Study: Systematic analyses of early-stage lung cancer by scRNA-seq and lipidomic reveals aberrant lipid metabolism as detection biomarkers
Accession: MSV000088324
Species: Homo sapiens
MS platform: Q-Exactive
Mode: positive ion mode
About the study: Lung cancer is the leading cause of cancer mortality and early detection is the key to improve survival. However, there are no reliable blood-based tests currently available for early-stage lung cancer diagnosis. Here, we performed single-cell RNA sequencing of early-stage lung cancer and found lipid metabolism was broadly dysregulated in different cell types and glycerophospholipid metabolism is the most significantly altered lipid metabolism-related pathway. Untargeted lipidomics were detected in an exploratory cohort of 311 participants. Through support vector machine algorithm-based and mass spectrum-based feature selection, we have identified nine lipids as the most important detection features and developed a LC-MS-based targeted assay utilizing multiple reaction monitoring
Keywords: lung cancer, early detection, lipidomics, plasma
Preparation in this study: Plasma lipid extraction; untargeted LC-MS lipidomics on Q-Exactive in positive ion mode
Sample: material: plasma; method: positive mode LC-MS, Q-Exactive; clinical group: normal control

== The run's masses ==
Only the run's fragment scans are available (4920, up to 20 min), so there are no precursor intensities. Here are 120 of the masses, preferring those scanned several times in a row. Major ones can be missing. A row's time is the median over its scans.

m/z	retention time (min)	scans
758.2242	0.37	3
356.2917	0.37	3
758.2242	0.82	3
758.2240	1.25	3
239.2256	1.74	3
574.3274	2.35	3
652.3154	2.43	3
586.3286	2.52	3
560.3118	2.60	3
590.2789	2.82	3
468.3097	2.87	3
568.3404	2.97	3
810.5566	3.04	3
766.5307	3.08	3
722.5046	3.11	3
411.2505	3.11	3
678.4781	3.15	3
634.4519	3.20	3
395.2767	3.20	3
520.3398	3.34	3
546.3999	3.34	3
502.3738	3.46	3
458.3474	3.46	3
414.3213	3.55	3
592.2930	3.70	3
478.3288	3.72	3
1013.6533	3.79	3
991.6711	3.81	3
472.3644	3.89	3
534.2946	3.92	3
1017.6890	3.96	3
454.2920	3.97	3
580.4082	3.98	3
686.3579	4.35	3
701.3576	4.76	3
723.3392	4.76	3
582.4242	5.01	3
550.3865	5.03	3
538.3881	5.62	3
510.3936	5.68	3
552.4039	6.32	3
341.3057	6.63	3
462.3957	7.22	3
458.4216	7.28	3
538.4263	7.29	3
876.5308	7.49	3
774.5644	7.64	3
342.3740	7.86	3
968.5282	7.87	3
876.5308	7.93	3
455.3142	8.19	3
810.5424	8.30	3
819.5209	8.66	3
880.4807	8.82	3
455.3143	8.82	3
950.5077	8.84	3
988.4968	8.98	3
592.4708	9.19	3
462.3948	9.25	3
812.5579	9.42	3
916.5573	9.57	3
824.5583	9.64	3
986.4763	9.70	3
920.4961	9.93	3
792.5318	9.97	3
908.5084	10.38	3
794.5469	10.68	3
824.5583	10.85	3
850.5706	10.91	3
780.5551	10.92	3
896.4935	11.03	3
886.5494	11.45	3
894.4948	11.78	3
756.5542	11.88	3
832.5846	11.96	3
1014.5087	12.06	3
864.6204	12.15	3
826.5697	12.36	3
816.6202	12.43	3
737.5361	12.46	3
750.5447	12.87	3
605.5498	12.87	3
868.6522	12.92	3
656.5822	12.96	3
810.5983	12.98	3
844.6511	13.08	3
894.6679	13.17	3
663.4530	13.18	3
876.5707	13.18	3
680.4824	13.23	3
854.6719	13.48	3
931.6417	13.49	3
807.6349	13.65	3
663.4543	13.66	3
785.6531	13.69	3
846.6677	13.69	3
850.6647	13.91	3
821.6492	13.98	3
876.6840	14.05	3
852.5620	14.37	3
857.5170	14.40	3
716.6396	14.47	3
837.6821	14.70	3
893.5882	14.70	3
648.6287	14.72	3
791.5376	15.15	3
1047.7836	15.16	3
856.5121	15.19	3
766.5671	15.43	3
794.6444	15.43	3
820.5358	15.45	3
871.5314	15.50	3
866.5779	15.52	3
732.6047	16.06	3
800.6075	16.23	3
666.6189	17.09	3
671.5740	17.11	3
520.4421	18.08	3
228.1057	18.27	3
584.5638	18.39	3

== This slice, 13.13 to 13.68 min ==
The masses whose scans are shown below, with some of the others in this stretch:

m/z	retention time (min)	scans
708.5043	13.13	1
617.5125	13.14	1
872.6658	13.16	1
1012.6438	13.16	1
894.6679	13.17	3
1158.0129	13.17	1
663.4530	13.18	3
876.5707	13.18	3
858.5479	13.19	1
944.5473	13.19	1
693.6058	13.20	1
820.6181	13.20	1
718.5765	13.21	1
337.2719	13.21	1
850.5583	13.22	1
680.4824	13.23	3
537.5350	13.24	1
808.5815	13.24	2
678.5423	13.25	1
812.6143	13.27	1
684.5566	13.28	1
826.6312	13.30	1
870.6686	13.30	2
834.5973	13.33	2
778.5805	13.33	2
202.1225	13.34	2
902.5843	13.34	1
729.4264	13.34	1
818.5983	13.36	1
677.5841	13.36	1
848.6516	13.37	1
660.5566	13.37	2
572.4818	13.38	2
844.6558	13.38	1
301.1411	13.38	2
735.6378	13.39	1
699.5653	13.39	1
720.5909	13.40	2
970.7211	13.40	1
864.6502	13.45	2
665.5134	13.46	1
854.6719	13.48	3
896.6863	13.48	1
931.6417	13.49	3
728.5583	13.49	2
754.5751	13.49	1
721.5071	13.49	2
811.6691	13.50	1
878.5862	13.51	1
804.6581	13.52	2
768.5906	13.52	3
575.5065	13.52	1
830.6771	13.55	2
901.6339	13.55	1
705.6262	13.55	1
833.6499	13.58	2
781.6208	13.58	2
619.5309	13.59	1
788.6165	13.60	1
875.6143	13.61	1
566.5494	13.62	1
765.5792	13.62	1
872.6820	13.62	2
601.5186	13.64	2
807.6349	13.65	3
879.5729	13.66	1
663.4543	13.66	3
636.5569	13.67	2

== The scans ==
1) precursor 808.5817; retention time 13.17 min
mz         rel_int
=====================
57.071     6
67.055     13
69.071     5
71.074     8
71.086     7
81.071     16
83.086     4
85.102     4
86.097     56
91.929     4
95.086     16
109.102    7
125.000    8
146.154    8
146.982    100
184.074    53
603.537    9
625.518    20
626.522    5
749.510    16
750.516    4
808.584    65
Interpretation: Best ion formula, uncertain: C44H84NNaO8P+. Confidence 0.77.
Assigned peaks: 808.584 precursor; 749.510 C41H75NaO8P+ (C3H9N lost); 146.982 C2H5NaO4P+; 146.154 C8H20NO+; 109.102 C8H13+; 95.086 C7H11+; 86.097 C5H12N+; 83.086 C6H11+; 81.071 C6H9+; 71.086 C5H11+; 69.071 C5H9+; 67.055 C5H7+; 57.071 C4H9+

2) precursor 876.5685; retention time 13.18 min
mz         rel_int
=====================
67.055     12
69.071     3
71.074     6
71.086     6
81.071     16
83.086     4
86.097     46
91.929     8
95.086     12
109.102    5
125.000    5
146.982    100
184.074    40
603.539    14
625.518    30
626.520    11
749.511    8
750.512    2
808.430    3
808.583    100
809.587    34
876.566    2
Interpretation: Fragments with one fitting formula: 95.086 C7H11+, 86.097 C5H12N+, 81.071 C6H9+, 71.086 C5H11+, 67.055 C5H7+.

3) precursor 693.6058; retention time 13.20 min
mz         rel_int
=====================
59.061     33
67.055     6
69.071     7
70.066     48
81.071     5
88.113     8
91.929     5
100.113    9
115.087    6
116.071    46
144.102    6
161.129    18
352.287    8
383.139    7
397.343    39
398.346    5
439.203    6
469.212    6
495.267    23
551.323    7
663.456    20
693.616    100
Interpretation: Fragments with one fitting formula: 116.071 C5H10NO2+, 115.087 C5H11N2O+, 100.113 C6H14N+, 88.113 C5H14N+, 81.071 C6H9+, 70.066 C4H8N+, 69.071 C5H9+, 67.055 C5H7+, 59.061 C2H7N2+. Often a marker: 70.066 (proline immonium); isomers are possible.

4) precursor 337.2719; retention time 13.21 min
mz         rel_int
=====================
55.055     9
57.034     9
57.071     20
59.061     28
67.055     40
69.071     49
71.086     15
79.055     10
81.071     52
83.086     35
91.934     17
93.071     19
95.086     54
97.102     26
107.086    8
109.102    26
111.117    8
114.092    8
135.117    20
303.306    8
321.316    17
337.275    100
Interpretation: Tentatively the lipid MG 18:2 (C21H38O4, [M+H-H2O]+). Confidence 0.63.
Assigned peaks: 337.275 precursor; 135.117 C10H15+; 111.117 C8H15+; 109.102 C8H13+; 107.086 C8H11+; 97.102 C7H13+; 95.086 C7H11+; 93.071 C7H9+; 83.086 C6H11+; 81.071 C6H9+; 79.055 C6H7+; 71.086 C5H11+; 69.071 C5H9+; 67.055 C5H7+; 57.071 C4H9+; 57.034 C3H5O+; 55.055 C4H7+

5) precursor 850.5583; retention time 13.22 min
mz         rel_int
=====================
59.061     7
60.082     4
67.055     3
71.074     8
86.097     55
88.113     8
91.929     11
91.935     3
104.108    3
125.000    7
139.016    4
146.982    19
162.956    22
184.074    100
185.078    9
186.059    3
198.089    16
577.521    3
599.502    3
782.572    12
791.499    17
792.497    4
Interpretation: Fragments with one fitting formula: 88.113 C5H14N+, 86.097 C5H12N+, 59.061 C2H7N2+.

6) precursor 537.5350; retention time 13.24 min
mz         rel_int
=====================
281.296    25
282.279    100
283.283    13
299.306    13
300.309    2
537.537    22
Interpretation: Tentatively N-[2-(hexadecanoylamino)ethyl]hexadecanamide, CCCCCCCCCCCCCCCC(=O)NCCNC(=O)CCCCCCCCCCCCCCC or a related isomer (C34H68N2O2, [M+H]+). Confidence 0.68.
Assigned peaks: 537.537 precursor; 299.306 C18H39N2O+; 282.279 C18H36NO+; 281.296 C18H37N2+

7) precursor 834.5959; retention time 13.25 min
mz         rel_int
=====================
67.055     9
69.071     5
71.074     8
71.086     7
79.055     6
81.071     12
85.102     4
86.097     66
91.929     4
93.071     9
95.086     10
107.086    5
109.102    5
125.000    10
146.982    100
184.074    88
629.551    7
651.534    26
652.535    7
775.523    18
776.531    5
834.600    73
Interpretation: Likely formula C46H86NO8P ([M+Na]+, ion C46H86NNaO8P+). Confidence 0.84.
Assigned peaks: 834.600 precursor; 776.531 C42H76NNaO8P+ (C4H10 lost); 775.523 C43H77NaO8P+ (C3H9N lost); 146.982 C2H5NaO4P+; 109.102 C8H13+; 107.086 C8H11+; 95.086 C7H11+; 93.071 C7H9+; 86.097 C5H12N+; 85.102 C6H13+; 81.071 C6H9+; 79.055 C6H7+; 71.086 C5H11+; 69.071 C5H9+; 67.055 C5H7+

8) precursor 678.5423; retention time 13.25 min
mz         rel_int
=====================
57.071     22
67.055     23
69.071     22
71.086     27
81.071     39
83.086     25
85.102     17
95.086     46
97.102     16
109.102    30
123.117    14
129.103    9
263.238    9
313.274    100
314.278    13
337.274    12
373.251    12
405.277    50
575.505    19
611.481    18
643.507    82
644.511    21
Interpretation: Best ion formula, uncertain: C41H74NO6+.

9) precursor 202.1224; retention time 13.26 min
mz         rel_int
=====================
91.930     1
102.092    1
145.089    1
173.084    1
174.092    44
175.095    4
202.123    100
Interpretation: Tentatively 6-ethoxy-2,4-dimethylquinoline, CCOc1ccc2nc(C)cc(C)c2c1 (C13H15NO, [M+H]+). Confidence 0.66.
Possible structures for C13H15NO [M+H]+ (probability): 66% 6-ethoxy-2,4-dimethylquinoline, CCOc1ccc2nc(C)cc(C)c2c1; 34% none of these
Assigned peaks: 202.123 precursor; 174.092 C11H12NO+ (C2H4 lost)

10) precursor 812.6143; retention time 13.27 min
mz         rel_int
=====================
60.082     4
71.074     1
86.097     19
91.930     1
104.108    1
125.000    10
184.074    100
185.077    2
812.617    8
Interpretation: Comes out with scan 7, and together they fit one molecule, C46H86NO8P, as [M+Na]+ there and [M+H]+ here. Fragments are those of a phosphatidylcholine. Mass fits PC 38:3, C46H86NO8P, as [M+H]+.
Assigned peaks: 812.617 precursor; 125.000 C2H6O4P+; 86.097 C5H12N+

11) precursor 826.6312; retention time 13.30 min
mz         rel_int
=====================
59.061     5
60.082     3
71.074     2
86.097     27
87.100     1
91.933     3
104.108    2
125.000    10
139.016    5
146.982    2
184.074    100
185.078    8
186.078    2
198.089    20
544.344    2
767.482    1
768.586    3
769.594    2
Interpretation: Best ion formula, uncertain: C47H89NO8P+. Confidence 0.87.
Assigned peaks: 198.089 C6H17NO4P+; 139.016 C3H8O4P+; 125.000 C2H6O4P+; 86.097 C5H12N+

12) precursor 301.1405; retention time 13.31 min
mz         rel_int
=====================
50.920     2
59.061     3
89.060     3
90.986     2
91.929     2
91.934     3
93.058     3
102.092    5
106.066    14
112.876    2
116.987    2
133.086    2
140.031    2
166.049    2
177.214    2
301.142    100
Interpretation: Fragments with one fitting formula: 106.066 C7H8N+, 89.060 C4H9O2+, 59.061 C2H7N2+. Often a marker: 89.060 (polyethylene glycol unit); isomers are possible.

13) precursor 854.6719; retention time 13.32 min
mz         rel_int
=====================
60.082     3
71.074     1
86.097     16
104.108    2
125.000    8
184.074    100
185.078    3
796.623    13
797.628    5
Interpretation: Best ion formula, uncertain: C49H93NO8P+.
Assigned peaks: 796.623 C46H87NO7P+ (C3H6O lost); 125.000 C2H6O4P+; 86.097 C5H12N+

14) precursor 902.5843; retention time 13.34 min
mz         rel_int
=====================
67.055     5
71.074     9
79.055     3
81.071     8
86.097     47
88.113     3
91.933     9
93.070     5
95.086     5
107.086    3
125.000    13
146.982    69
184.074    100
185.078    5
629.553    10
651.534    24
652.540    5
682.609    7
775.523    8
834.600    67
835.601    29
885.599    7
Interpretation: Best ion formula, uncertain: C49H86NNaO10P+. This ion alone may not settle the call. Confidence 0.87.
Assigned peaks: 146.982 C2H5NaO4P+; 95.086 C7H11+; 93.070 C7H9+; 86.097 C5H12N+; 81.071 C6H9+; 67.055 C5H7+

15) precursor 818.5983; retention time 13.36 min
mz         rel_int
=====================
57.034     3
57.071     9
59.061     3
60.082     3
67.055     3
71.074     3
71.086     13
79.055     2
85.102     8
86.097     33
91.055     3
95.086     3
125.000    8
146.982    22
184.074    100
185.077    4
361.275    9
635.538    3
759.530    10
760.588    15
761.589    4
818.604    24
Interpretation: Tentatively the lipid PC 36:2;O2 (C44H84NO10P, [M+H]+). Confidence 0.60.
Assigned peaks: 818.604 precursor; 760.588 C42H83NO8P+ (C2H2O2 lost); 361.275 C23H37O3+; 125.000 C2H6O4P+; 86.097 C5H12N+; 85.102 C6H13+; 71.086 C5H11+; 57.071 C4H9+

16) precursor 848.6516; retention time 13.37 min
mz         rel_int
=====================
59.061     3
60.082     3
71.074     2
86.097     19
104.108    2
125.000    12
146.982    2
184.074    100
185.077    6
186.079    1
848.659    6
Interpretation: Likely formula C50H90NO7P ([M+H]+, ion C50H91NO7P+). Confidence 0.88.
Assigned peaks: 848.659 precursor; 125.000 C2H6O4P+; 86.097 C5H12N+

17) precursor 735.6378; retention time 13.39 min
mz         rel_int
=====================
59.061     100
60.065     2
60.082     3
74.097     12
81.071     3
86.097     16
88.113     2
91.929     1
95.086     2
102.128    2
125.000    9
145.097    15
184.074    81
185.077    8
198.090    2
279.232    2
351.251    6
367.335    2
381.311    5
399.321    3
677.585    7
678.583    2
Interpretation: Fragments with one fitting formula: 86.097 C5H12N+, 74.097 C4H12N+, 59.061 C2H7N2+.

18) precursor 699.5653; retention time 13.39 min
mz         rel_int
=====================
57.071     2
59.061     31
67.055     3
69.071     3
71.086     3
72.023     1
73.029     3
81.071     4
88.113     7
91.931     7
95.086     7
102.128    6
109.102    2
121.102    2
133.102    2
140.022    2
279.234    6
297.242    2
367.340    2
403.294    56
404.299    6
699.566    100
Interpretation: Tentatively CCCCCCCC=CC(CCCCCCC(=O)NC(CCCN)C(=O)O)OC(=O)CCCCCCCC=CCCCCCCCCC or a related isomer (C41H76N2O5, [M+Na]+). Confidence 0.51.
Possible structures for C41H76N2O5 [M+Na]+ (probability): 33% CCCCCCCC=CC(CCCCCCC(=O)NC(CCCN)C(=O)O)OC(=O)CCCCCCCC=CCCCCCCCCC; 67% none of these
Assigned peaks: 699.566 precursor; 403.294 C22H40N2NaO3+; 279.234 C18H31O2+; 109.102 C8H13+; 102.128 C6H16N+; 95.086 C7H11+; 88.113 C5H14N+; 81.071 C6H9+; 73.029 C3H5O2+; 71.086 C5H11+; 69.071 C5H9+; 67.055 C5H7+; 59.061 C2H7N2+

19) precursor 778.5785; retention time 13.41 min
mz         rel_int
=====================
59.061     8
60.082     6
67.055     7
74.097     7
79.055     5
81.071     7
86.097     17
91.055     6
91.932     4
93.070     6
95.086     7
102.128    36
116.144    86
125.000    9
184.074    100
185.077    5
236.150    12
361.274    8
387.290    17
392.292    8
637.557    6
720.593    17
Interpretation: Best ion formula, uncertain: C45H81NO7P+. Confidence 0.77. Likely class: Glycerophospholipids. A better scan would help confirm this.
Assigned peaks: 392.292 C20H43NO4P+; 387.290 C25H39O3+; 361.274 C23H37O3+; 125.000 C2H6O4P+; 116.144 C7H18N+; 102.128 C6H16N+; 95.086 C7H11+; 93.070 C7H9+; 91.055 C7H7+; 86.097 C5H12N+; 81.071 C6H9+; 79.055 C6H7+; 74.097 C4H12N+; 67.055 C5H7+; 60.082 C3H10N+

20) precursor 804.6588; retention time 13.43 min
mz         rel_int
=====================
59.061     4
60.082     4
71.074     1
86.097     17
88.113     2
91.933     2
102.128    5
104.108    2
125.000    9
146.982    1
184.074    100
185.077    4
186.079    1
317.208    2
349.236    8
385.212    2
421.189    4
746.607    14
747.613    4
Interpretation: Fragments with one fitting formula: 102.128 C6H16N+, 86.097 C5H12N+.

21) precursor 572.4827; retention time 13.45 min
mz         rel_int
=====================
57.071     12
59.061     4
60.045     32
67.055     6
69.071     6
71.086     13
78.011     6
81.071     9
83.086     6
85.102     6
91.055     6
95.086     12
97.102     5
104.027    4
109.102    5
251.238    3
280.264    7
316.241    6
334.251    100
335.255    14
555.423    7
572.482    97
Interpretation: Best ion formula, uncertain: C35H67KNO2+. This ion alone may not settle the call. Confidence 0.85.
Assigned peaks: 572.482 precursor; 334.251 C19H37KNO+; 316.241 C19H35KN+; 280.264 C18H34NO+; 109.102 C8H13+; 97.102 C7H13+; 95.086 C7H11+; 91.055 C7H7+; 85.102 C6H13+; 83.086 C6H11+; 81.071 C6H9+; 71.086 C5H11+; 69.071 C5H9+; 67.055 C5H7+; 60.045 C2H6NO+; 57.071 C4H9+

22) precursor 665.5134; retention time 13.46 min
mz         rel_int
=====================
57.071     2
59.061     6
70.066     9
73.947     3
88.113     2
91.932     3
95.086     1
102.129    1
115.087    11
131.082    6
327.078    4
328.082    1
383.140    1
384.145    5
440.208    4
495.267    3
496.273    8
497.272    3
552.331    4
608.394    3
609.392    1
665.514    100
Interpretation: Fragments with one fitting formula: 115.087 C5H11N2O+, 102.129 C6H16N+, 95.086 C7H11+, 88.113 C5H14N+, 70.066 C4H8N+, 59.061 C2H7N2+, 57.071 C4H9+. Often a marker: 70.066 (proline immonium); isomers are possible.

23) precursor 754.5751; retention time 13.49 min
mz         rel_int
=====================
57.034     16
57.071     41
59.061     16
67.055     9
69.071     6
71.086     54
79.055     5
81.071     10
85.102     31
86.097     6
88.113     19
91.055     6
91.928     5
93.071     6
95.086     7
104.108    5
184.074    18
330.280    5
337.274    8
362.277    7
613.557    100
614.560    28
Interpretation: Best ion formula, uncertain: C43H81NO7P+. Confidence 0.88.
Assigned peaks: 613.557 C41H73O3+; 337.274 C21H37O3+; 330.280 C22H36NO+; 104.108 C5H14NO+; 95.086 C7H11+; 93.071 C7H9+; 91.055 C7H7+; 88.113 C5H14N+; 86.097 C5H12N+; 85.102 C6H13+; 81.071 C6H9+; 79.055 C6H7+; 71.086 C5H11+; 69.071 C5H9+; 67.055 C5H7+; 57.071 C4H9+; 57.034 C3H5O+

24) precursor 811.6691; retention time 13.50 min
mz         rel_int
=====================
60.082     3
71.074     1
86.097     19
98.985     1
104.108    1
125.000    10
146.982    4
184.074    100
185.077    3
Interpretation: Likely the lipid SM 42:3;O2 (C47H91N2O6P, [M+H]+). Confidence 0.78.
Assigned peaks: 86.097 C5H12N+

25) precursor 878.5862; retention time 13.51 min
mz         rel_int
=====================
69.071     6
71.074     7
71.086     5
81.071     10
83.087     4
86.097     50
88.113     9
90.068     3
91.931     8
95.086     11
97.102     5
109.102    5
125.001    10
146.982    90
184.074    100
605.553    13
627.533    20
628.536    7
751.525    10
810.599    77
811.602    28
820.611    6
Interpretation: Best ion formula, uncertain: C47H86NNaO10P+. This ion alone may not settle the call. Confidence 0.83.
Assigned peaks: 146.982 C2H5NaO4P+; 109.102 C8H13+; 97.102 C7H13+; 95.086 C7H11+; 88.113 C5H14N+; 86.097 C5H12N+; 83.087 C6H11+; 81.071 C6H9+; 71.086 C5H11+; 69.071 C5H9+

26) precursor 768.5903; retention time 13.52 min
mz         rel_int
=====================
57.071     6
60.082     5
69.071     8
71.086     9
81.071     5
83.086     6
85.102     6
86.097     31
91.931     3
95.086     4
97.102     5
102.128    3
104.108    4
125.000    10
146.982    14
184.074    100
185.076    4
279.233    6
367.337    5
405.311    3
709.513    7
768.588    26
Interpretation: Best ion formula, uncertain: C44H83NO7P+. Confidence 0.85. Likely class: Glycerophospholipids.
Assigned peaks: 768.588 precursor; 367.337 C27H43+; 279.233 C18H31O2+; 125.000 C2H6O4P+; 97.102 C7H13+; 86.097 C5H12N+; 85.102 C6H13+; 83.086 C6H11+; 81.071 C6H9+; 71.086 C5H11+; 69.071 C5H9+; 60.082 C3H10N+; 57.071 C4H9+

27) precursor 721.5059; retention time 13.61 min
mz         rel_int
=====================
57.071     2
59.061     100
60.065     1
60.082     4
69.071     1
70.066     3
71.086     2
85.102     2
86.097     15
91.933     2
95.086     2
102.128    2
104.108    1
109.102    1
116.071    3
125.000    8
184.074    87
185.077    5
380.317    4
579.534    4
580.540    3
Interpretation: Best ion formula, uncertain: C44H70N2O4P+. This ion alone may not settle the call. Confidence 0.56.
Assigned peaks: 86.097 C5H12N+; 60.082 C3H10N+; 59.061 C2H7N2+

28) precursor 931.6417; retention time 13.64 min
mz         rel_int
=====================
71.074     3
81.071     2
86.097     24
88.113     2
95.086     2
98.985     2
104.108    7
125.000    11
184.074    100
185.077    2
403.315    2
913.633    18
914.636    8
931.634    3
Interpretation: Precursor loses H2O to 913.633. Fragments with one fitting formula: 104.108 C5H14NO+, 86.097 C5H12N+.

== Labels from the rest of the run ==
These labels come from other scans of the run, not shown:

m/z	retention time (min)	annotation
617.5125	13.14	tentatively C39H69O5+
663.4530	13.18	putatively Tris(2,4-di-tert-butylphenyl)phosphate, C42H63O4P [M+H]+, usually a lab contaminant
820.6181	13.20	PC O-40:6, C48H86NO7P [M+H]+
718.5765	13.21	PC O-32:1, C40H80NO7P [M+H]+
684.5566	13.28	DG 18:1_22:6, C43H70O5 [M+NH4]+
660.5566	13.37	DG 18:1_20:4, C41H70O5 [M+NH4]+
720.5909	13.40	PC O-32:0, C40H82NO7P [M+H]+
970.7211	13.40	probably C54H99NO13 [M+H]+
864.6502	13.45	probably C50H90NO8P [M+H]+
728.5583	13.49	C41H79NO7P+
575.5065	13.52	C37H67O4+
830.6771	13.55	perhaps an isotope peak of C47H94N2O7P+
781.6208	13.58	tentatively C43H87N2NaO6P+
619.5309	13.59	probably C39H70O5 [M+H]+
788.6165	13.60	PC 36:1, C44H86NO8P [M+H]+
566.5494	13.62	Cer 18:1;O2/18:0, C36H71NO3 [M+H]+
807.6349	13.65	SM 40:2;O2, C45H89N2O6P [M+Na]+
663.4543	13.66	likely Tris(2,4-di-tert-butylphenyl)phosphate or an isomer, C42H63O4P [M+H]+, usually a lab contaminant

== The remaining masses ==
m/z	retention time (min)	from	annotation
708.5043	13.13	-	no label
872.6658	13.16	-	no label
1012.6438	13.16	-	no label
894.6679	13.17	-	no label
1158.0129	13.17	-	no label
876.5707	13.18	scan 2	no label
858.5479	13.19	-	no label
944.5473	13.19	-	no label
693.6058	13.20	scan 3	no label
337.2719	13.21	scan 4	tentatively MG 18:2, C21H38O4 [M+H-H2O]+
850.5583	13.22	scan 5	no label
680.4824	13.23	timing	probably [M+NH4]+ of the molecule that gives 663.4530 (putatively Tris(2,4-di-tert-butylphenyl)phosphate), usually a lab contaminant
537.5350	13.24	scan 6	tentatively N-[2-(hexadecanoylamino)ethyl]hexadecanamide or an isomer, C34H68N2O2 [M+H]+, usually a lab contaminant
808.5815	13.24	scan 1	tentatively C44H84NNaO8P+
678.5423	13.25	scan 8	perhaps an isotope peak of C41H74NO6+
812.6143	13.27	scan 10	PC 38:3, C46H86NO8P [M+H]+
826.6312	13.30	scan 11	tentatively C47H89NO8P+
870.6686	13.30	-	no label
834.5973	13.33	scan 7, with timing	probably [M+Na]+ of the molecule that gives 812.6143 (PC 38:3)
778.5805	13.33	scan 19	tentatively C45H81NO7P+
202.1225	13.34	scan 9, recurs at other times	tentatively 6-ethoxy-2,4-dimethylquinoline, C13H15NO [M+H]+ (perhaps background, or a peak's tail)
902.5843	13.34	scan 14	tentatively C49H86NNaO10P+
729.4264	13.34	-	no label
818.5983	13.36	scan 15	tentatively PC 36:2;O2, C44H84NO10P [M+H]+
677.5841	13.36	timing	probably [M+H]+ of the molecule that gives 699.5653 (C41H76N2O5)
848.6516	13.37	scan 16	probably C50H90NO7P [M+H]+
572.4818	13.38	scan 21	tentatively C35H67KNO2+
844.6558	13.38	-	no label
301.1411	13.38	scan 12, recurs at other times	no label (perhaps background, or a peak's tail)
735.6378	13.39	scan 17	no label
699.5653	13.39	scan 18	tentatively CCCCCCCC=CC(CCCCCCC(=O)NC(CCCN)C(=O)O)OC(=O)CCCCCCCC=CCCCCCCCCC or an isomer, C41H76N2O5 [M+Na]+
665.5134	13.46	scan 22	no label
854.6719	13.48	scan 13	tentatively C49H93NO8P+
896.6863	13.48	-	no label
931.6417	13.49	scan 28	no label
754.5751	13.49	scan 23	tentatively C43H81NO7P+
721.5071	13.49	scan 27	tentatively C44H70N2O4P+
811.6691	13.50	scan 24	likely SM 42:3;O2, C47H91N2O6P [M+H]+
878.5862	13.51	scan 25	tentatively C47H86NNaO10P+
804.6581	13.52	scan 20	no label
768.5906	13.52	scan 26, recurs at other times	tentatively C44H83NO7P+ (perhaps background, or a peak's tail)
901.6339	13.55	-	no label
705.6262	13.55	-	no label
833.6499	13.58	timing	probably [M+Na]+ of the molecule that gives 811.6691 (likely SM 42:3;O2)
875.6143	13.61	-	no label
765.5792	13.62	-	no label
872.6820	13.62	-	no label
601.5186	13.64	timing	probably [M+H-H2O]+ of the molecule that gives 619.5309 (C39H70O5)
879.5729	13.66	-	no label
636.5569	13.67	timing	probably [M+NH4]+ of the molecule that gives 619.5309 (C39H70O5)

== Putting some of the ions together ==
- At 13.18 min, 2 masses probably come from one molecule, putatively Tris(2,4-di-tert-butylphenyl)phosphate (C42H63O4P), usually a lab contaminant: 663.4530 [M+H]+ and 680.4824 [M+NH4]+.
- At 13.27 min, 2 masses probably come from one molecule, PC 38:3 (C46H86NO8P): 812.6143 [M+H]+ and 834.5973 [M+Na]+.
- At 13.39 min, 2 masses probably come from one molecule, tentatively CCCCCCCC=CC(CCCCCCC(=O)NC(CCCN)C(=O)O)OC(=O)CCCCCCCC=CCCCCCCCCC or an isomer (C41H76N2O5): 699.5653 [M+Na]+ and 677.5841 [M+H]+.
- At 13.50 min, 2 masses probably come from one molecule, likely SM 42:3;O2 (C47H91N2O6P): 811.6691 [M+H]+ and 833.6499 [M+Na]+.
- At 13.59 min, 3 masses probably come from one molecule, C39H70O5: 619.5309 [M+H]+, 636.5569 [M+NH4]+ and 601.5186 [M+H-H2O]+.